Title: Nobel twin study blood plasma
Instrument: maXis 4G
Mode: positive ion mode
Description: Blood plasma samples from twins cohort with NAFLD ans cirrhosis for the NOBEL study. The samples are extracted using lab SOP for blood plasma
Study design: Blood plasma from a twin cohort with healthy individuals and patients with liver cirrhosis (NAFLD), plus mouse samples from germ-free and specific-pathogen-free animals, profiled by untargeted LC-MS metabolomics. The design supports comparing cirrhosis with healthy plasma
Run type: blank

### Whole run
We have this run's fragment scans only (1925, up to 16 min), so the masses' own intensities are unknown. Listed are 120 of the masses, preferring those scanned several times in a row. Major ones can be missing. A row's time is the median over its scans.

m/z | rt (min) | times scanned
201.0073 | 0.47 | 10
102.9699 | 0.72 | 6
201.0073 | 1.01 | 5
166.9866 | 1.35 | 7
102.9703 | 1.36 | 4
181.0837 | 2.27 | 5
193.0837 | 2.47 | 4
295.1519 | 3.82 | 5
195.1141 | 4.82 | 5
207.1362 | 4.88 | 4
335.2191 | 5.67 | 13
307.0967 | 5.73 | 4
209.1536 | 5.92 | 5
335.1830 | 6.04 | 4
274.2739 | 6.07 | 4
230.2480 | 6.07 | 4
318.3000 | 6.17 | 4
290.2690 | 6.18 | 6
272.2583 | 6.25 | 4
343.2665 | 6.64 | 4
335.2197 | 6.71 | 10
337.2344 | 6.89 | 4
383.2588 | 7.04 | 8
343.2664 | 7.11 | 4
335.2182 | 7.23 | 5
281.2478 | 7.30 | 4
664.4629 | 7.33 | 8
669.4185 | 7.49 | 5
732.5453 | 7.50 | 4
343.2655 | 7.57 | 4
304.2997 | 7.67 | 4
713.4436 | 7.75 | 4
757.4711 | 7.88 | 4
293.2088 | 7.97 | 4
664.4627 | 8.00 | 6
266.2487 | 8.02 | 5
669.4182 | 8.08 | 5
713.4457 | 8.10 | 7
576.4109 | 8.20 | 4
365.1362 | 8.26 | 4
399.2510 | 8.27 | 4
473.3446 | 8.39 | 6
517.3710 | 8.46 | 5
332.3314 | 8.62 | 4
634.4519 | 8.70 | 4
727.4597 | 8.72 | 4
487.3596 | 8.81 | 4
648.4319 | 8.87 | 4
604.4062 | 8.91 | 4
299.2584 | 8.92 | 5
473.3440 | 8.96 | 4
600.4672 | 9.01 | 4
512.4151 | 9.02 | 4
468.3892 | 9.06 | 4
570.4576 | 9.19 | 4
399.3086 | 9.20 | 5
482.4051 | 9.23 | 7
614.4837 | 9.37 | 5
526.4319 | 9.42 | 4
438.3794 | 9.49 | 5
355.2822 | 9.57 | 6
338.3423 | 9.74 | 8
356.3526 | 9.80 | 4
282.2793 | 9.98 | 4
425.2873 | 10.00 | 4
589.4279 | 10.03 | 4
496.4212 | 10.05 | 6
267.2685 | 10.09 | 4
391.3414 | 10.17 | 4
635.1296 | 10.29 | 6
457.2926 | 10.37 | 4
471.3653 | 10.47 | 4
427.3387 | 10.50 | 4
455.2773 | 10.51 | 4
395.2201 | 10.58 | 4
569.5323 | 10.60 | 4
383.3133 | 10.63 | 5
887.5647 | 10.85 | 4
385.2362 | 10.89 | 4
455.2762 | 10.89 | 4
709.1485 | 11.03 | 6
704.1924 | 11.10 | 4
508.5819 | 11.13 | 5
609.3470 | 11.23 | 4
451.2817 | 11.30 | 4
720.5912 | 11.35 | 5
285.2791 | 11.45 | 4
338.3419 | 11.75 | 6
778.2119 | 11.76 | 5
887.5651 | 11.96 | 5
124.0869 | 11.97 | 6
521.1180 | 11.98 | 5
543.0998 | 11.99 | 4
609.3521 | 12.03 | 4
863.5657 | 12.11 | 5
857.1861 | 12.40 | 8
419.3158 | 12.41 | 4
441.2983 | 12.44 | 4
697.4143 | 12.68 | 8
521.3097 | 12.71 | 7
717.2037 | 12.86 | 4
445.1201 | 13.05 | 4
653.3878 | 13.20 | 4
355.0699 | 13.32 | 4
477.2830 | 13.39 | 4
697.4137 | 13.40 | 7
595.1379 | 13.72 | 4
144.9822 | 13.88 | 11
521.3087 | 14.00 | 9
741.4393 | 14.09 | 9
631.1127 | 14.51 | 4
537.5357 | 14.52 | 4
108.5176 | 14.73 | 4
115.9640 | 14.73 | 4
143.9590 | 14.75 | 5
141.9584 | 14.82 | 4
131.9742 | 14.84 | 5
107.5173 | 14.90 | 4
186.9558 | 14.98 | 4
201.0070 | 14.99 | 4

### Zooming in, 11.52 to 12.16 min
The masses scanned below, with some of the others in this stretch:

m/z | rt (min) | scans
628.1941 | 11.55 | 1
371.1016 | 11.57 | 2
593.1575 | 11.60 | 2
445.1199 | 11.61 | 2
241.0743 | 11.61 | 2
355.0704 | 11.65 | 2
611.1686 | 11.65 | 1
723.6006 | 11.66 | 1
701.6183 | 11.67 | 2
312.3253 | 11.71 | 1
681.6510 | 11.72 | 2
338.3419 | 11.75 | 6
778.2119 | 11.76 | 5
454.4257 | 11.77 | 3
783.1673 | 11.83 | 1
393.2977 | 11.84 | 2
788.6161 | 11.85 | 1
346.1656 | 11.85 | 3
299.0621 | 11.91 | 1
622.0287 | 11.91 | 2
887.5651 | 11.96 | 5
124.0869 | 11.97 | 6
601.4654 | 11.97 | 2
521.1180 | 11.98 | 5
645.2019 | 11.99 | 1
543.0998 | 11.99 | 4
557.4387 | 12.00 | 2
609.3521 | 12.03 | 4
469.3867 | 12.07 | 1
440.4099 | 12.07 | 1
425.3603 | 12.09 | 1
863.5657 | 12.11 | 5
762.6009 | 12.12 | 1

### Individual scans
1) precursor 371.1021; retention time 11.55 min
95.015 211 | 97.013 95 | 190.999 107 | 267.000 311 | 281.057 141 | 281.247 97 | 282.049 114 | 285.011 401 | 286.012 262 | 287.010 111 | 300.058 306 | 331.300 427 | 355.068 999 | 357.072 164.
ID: Ion formula probably C20H20O5P+. May be an in-source fragment. Much of the strong signal is not assigned to this ion.

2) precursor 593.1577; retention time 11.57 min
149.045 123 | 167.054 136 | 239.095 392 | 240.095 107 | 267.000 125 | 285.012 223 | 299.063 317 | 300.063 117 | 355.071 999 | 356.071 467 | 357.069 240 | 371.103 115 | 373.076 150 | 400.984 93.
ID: Reads as siloxane background ion. Confidence 0.95.

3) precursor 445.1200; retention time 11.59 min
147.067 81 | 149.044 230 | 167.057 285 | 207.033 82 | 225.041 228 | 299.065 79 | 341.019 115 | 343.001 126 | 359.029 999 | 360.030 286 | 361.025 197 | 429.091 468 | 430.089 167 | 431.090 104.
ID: Reads as siloxane background ion. Confidence 0.95.

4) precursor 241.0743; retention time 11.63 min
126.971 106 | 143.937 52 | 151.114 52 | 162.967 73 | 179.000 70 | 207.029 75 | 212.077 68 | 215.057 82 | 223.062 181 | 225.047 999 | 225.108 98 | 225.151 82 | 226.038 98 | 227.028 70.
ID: Reads as siloxane background ion. A better scan would help confirm this. Confidence 0.93.

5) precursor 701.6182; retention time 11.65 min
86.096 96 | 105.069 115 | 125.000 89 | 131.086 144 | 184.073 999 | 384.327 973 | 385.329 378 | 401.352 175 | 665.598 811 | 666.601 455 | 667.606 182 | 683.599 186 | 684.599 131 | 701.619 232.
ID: Neutral losses: 2 H2O to 665.598. Fragments with one fitting formula: 131.086 C10H11+, 105.069 C8H9+, 86.096 C5H12N+. Formula: undetermined. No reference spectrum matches.

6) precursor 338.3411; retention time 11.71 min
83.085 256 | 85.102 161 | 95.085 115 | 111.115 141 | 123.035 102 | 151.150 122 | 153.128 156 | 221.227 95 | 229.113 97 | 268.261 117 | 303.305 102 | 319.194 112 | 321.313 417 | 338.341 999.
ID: Neutral losses: NH3 to 321.313. Ion formula C22H44NO+; adduct and structure open.

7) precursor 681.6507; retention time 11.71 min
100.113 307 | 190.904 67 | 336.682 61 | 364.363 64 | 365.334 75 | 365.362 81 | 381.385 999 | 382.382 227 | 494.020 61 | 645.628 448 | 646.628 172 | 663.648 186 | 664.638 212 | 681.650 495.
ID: Neutral losses: 2 H2O to 645.628. Peaks explained: 645.628 C42H81N2O2+, 381.385 C24H49N2O+, 100.113 C6H14N+. Likely formula C42H84N2O4 ([M+H]+, ion C42H85N2O4+). Confidence 0.82.
Structure candidates for C42H84N2O4 [M+H]+, most likely first: CCCCCCC(O)CCCCCCCCCCC(=O)NCCCCCCNC(=O)CCCCCCCCCCC(O)CCCCCC (20%) | other (80%)

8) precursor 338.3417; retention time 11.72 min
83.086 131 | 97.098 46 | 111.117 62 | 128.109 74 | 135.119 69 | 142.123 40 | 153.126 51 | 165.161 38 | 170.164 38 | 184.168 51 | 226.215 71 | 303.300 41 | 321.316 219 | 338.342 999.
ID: Neutral losses: NH3 to 321.316. Probably FA 22:1 amide, C22H43NO, as [M+H]+.

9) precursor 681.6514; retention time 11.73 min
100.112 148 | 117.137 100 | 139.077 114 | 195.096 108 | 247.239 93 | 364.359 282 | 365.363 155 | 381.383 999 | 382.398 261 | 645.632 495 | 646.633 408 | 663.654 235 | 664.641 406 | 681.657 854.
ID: Neutral losses: 2 H2O to 645.632. Fragments with one fitting formula: 100.112 C6H14N+. Formula: undetermined. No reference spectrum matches.

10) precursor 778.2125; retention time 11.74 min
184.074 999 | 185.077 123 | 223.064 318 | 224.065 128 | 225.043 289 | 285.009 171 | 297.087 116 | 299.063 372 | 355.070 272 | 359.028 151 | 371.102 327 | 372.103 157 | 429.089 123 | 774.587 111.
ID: Reads as siloxane background ion. Confidence 0.95.

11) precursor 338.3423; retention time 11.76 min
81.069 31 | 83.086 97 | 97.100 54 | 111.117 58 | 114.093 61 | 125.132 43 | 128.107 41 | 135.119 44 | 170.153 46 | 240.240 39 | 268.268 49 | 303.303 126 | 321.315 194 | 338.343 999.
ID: Neutral losses: NH3 to 321.315. Assigned product ions: 321.315 C22H41O+, 303.303 C22H39+, 170.153 C10H20NO+, 111.117 C8H15+, 97.100 C7H13+, 83.086 C6H11+. Likely formula C22H43NO ([M+H]+, ion C22H44NO+). Confidence 0.77.

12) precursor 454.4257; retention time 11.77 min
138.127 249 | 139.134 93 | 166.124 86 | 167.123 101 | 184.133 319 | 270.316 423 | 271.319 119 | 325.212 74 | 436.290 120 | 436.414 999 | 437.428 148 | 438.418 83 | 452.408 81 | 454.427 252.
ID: Ion formula C28H56NO3+; adduct and structure open. Confidence 0.99.

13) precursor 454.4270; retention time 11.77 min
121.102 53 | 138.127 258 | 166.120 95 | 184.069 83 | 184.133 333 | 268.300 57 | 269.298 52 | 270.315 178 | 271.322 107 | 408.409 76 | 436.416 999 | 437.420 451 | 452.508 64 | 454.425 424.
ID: Neutral losses: H2O to 436.416. Ion formula probably C28H56NO3+. A better scan would help confirm this. Confidence 0.86.

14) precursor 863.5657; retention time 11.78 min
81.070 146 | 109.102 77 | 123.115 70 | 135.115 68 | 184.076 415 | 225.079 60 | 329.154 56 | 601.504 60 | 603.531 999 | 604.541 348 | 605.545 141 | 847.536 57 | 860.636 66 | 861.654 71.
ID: Fragments with one fitting formula: 109.102 C8H13+, 81.070 C6H9+. Formula: undetermined. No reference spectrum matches.

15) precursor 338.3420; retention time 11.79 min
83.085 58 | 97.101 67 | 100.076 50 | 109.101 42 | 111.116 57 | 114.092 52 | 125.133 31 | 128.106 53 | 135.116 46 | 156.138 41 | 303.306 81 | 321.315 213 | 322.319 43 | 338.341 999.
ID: Assigned ions: 321.315 C22H41O+, 97.101 C7H13+, 83.085 C6H11+. Likely formula C22H43NO ([M+H]+, ion C22H44NO+). Confidence 0.97. Class: Fatty Acyls.

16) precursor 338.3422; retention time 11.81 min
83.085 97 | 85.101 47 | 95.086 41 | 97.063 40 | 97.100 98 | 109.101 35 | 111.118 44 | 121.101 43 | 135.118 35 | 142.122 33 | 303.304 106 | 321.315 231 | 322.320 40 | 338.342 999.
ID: Fragment formulas: 321.315 C22H41O+, 303.304 C22H39+, 121.101 C9H13+, 97.100 C7H13+, 85.101 C6H13+, 83.085 C6H11+. Likely formula C22H43NO ([M+H]+, ion C22H44NO+). Confidence 0.97. Class: Fatty Acyls.

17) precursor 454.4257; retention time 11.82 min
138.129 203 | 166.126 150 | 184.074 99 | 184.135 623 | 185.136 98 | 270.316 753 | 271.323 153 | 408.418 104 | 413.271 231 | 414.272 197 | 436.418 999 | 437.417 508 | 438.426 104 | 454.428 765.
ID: Neutral losses: CH2O2 to 408.418. Ion formula C28H56NO3+; adduct and structure open. A better scan would help confirm this.

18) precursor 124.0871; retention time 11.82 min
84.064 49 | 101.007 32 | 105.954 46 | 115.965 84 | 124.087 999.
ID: Ion formula probably C6H10N3+. A better scan would help confirm this.

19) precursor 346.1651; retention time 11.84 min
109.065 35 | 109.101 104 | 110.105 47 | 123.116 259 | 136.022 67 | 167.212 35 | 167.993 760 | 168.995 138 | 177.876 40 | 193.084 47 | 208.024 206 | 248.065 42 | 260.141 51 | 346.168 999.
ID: Ranked ion formulas (unconfirmed): C19H24NO5+ 0.67. If C19H24NO5+: peaks explained: 208.024 C9H6NO5+, 123.116 C9H15+. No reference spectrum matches.

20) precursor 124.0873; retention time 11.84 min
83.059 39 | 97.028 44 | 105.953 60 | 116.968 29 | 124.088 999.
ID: Ion formula C6H10N3+; adduct and structure open. A better scan would help confirm this.

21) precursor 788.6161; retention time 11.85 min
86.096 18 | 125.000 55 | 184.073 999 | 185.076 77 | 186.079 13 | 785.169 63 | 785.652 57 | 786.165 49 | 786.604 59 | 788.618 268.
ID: Assigned product ions: 184.073 C5H15NO4P+, 125.000 C2H6O4P+. [M+H]+ of PC 36:1, C44H86NO8P (rule-based lipid annotation).

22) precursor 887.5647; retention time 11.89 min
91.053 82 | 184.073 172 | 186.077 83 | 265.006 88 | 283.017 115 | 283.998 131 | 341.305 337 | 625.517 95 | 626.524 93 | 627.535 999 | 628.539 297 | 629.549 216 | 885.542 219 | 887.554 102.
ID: Assigned ions: 629.549 C41H73O4+, 627.535 C41H71O4+, 341.305 C21H41O3+. Likely formula C47H83O13P ([M+H]+, ion C47H84O13P+). Confidence 0.79. Class: Glycerophospholipids.

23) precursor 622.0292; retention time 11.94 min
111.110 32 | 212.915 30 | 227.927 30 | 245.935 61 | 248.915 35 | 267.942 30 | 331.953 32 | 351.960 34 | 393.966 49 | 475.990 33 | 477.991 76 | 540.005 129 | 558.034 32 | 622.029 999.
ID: Formula: undetermined. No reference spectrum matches.

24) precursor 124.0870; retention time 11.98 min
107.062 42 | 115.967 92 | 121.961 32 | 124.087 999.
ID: Likely formula C6H9N3 ([M+H]+, ion C6H10N3+).

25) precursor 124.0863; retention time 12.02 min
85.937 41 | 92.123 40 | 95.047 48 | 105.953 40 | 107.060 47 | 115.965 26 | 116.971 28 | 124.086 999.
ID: Neutral losses: NH3 to 107.060. Ion formula probably C6H10N3+. A better scan would help confirm this.

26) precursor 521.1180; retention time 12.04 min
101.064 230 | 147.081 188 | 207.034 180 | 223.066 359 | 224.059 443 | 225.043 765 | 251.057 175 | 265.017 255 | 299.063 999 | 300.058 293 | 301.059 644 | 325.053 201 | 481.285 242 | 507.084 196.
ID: Reads as siloxane background ion. A better scan would help confirm this. Confidence 0.93.

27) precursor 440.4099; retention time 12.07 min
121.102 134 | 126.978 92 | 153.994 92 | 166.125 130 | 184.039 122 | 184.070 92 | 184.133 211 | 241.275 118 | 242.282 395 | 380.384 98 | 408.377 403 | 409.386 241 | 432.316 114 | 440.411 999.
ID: Ion formula probably C27H54NO3+.

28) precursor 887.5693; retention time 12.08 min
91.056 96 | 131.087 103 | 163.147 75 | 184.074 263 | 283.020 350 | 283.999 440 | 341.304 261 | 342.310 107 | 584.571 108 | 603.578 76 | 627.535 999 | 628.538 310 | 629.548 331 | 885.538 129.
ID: Tentatively the lipid PI 38:4 (C47H83O13P, [M+H]+). A better scan would help confirm this. Confidence 0.67.

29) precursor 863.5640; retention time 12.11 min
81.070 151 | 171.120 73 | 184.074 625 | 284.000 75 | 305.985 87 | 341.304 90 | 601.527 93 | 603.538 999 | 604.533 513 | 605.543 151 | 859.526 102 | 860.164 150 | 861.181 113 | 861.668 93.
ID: Fragments with one fitting formula: 81.070 C6H9+. Formula: undetermined. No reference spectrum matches.

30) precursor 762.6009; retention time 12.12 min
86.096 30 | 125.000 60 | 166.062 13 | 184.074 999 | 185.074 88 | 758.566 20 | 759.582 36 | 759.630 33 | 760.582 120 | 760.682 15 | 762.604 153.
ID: Assigned product ions: 184.074 C5H15NO4P+, 125.000 C2H6O4P+. Level 3: PC 34:0 | C42H84NO8P | [M+H]+.

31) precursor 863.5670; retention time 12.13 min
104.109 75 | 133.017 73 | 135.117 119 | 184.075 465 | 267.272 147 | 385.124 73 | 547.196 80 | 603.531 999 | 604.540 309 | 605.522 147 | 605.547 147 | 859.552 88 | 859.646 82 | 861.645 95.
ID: Fragments with one fitting formula: 135.117 C10H15+. Formula: undetermined. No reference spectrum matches.

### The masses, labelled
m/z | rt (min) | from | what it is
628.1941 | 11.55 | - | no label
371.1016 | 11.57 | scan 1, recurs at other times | tentatively C20H20O5P+ (the spectrum may be mixed) (perhaps background, or a peak's tail)
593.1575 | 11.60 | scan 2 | probably a siloxane background ion
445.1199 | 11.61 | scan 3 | probably a siloxane background ion
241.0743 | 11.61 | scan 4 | probably a siloxane background ion
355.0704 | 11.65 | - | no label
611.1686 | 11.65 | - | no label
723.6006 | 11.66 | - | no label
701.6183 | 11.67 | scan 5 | no label
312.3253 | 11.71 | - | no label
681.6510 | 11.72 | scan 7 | probably C42H84N2O4 [M+H]+
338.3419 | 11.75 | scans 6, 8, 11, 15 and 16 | likely FA 22:1 amide, C22H43NO [M+H]+, usually a lab contaminant
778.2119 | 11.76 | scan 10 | probably a siloxane background ion
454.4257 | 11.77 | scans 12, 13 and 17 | C28H56NO3+
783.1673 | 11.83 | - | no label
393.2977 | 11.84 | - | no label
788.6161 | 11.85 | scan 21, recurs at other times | PC 36:1, C44H86NO8P [M+H]+ (perhaps background, or a peak's tail)
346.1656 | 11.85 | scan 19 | no label
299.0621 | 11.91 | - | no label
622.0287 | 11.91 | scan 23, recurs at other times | no label (perhaps background, or a peak's tail)
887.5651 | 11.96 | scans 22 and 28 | tentatively PI 38:4, C47H83O13P [M+H]+
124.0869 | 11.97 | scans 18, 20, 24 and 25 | probably C6H9N3 [M+H]+
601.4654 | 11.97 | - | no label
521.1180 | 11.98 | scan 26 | probably a siloxane background ion
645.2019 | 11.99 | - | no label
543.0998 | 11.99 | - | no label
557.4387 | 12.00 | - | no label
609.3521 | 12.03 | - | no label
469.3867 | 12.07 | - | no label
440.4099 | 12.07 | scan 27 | tentatively C27H54NO3+
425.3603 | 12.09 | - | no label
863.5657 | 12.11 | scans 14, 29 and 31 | no label
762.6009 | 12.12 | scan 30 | PC 34:0, C42H84NO8P [M+H]+